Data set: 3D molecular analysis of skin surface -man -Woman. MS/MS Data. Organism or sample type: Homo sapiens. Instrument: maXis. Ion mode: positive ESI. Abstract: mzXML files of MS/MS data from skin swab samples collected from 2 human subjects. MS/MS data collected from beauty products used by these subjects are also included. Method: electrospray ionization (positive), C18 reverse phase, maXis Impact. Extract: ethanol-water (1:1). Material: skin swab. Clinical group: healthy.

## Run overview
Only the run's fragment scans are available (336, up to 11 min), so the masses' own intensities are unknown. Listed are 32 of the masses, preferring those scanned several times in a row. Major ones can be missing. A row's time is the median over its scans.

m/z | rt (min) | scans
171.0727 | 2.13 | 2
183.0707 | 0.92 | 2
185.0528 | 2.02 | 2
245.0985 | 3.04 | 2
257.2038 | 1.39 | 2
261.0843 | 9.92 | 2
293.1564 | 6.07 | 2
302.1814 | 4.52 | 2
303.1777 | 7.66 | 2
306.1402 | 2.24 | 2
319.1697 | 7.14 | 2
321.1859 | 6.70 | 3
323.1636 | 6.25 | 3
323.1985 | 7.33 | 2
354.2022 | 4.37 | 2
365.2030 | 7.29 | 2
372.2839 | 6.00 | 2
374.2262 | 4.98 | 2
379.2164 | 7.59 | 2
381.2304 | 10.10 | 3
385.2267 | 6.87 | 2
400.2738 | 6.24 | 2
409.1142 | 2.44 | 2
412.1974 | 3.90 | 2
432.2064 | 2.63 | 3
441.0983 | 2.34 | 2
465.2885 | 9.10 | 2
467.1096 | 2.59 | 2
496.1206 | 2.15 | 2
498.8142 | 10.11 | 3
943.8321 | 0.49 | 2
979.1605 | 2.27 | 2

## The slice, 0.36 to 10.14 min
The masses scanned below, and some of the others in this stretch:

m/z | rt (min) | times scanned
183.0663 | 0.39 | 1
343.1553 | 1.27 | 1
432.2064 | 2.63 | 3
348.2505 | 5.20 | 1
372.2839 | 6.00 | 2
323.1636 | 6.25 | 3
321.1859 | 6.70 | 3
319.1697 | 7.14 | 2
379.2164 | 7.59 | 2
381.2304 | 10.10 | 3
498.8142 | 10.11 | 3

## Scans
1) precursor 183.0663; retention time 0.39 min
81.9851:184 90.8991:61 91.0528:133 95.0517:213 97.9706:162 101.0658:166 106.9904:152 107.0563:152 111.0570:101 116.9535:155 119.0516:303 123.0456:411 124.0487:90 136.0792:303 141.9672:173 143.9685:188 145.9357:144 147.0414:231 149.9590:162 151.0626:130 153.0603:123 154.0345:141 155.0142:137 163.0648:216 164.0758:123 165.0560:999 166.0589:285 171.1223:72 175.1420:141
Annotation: Tentative composition C9H11O4+.

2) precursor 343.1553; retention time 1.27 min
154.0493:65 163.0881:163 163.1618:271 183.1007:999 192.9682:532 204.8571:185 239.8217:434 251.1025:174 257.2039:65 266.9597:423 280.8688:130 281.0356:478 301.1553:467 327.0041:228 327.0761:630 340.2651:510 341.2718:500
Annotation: Tentative composition C20H23O5+. This scan alone may not settle the call. Some main peaks are unassigned, so the spectrum may be mixed.

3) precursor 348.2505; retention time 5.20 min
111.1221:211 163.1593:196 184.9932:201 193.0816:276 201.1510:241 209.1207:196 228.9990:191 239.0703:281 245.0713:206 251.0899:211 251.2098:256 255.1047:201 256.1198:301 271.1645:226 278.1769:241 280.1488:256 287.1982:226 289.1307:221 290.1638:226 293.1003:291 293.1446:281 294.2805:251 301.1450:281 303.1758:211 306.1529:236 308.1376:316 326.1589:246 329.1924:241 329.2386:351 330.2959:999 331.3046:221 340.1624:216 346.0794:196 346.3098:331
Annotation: Tentative composition C19H35NNaO3+. Another ion of the same compound would help confirm this. Some main peaks are unassigned, so the spectrum may be mixed.

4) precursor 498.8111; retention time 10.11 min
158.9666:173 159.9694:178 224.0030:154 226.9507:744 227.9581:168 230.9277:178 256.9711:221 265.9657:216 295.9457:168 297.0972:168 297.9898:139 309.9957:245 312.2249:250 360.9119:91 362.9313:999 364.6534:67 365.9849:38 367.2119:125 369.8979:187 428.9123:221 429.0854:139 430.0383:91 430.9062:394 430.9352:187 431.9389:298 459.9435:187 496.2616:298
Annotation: Likely inorganic or metal-containing ion.

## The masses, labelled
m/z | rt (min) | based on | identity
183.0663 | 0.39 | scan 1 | tentatively C9H11O4+
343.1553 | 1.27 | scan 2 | tentatively C20H23O5+ (the spectrum may be mixed)
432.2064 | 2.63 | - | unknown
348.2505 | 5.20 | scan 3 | tentatively C19H35NNaO3+ (the spectrum may be mixed)
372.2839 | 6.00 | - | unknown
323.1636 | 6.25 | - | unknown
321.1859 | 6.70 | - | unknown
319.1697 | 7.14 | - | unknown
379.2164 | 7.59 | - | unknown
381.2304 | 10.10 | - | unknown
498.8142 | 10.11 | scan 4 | probably an inorganic or metal-containing ion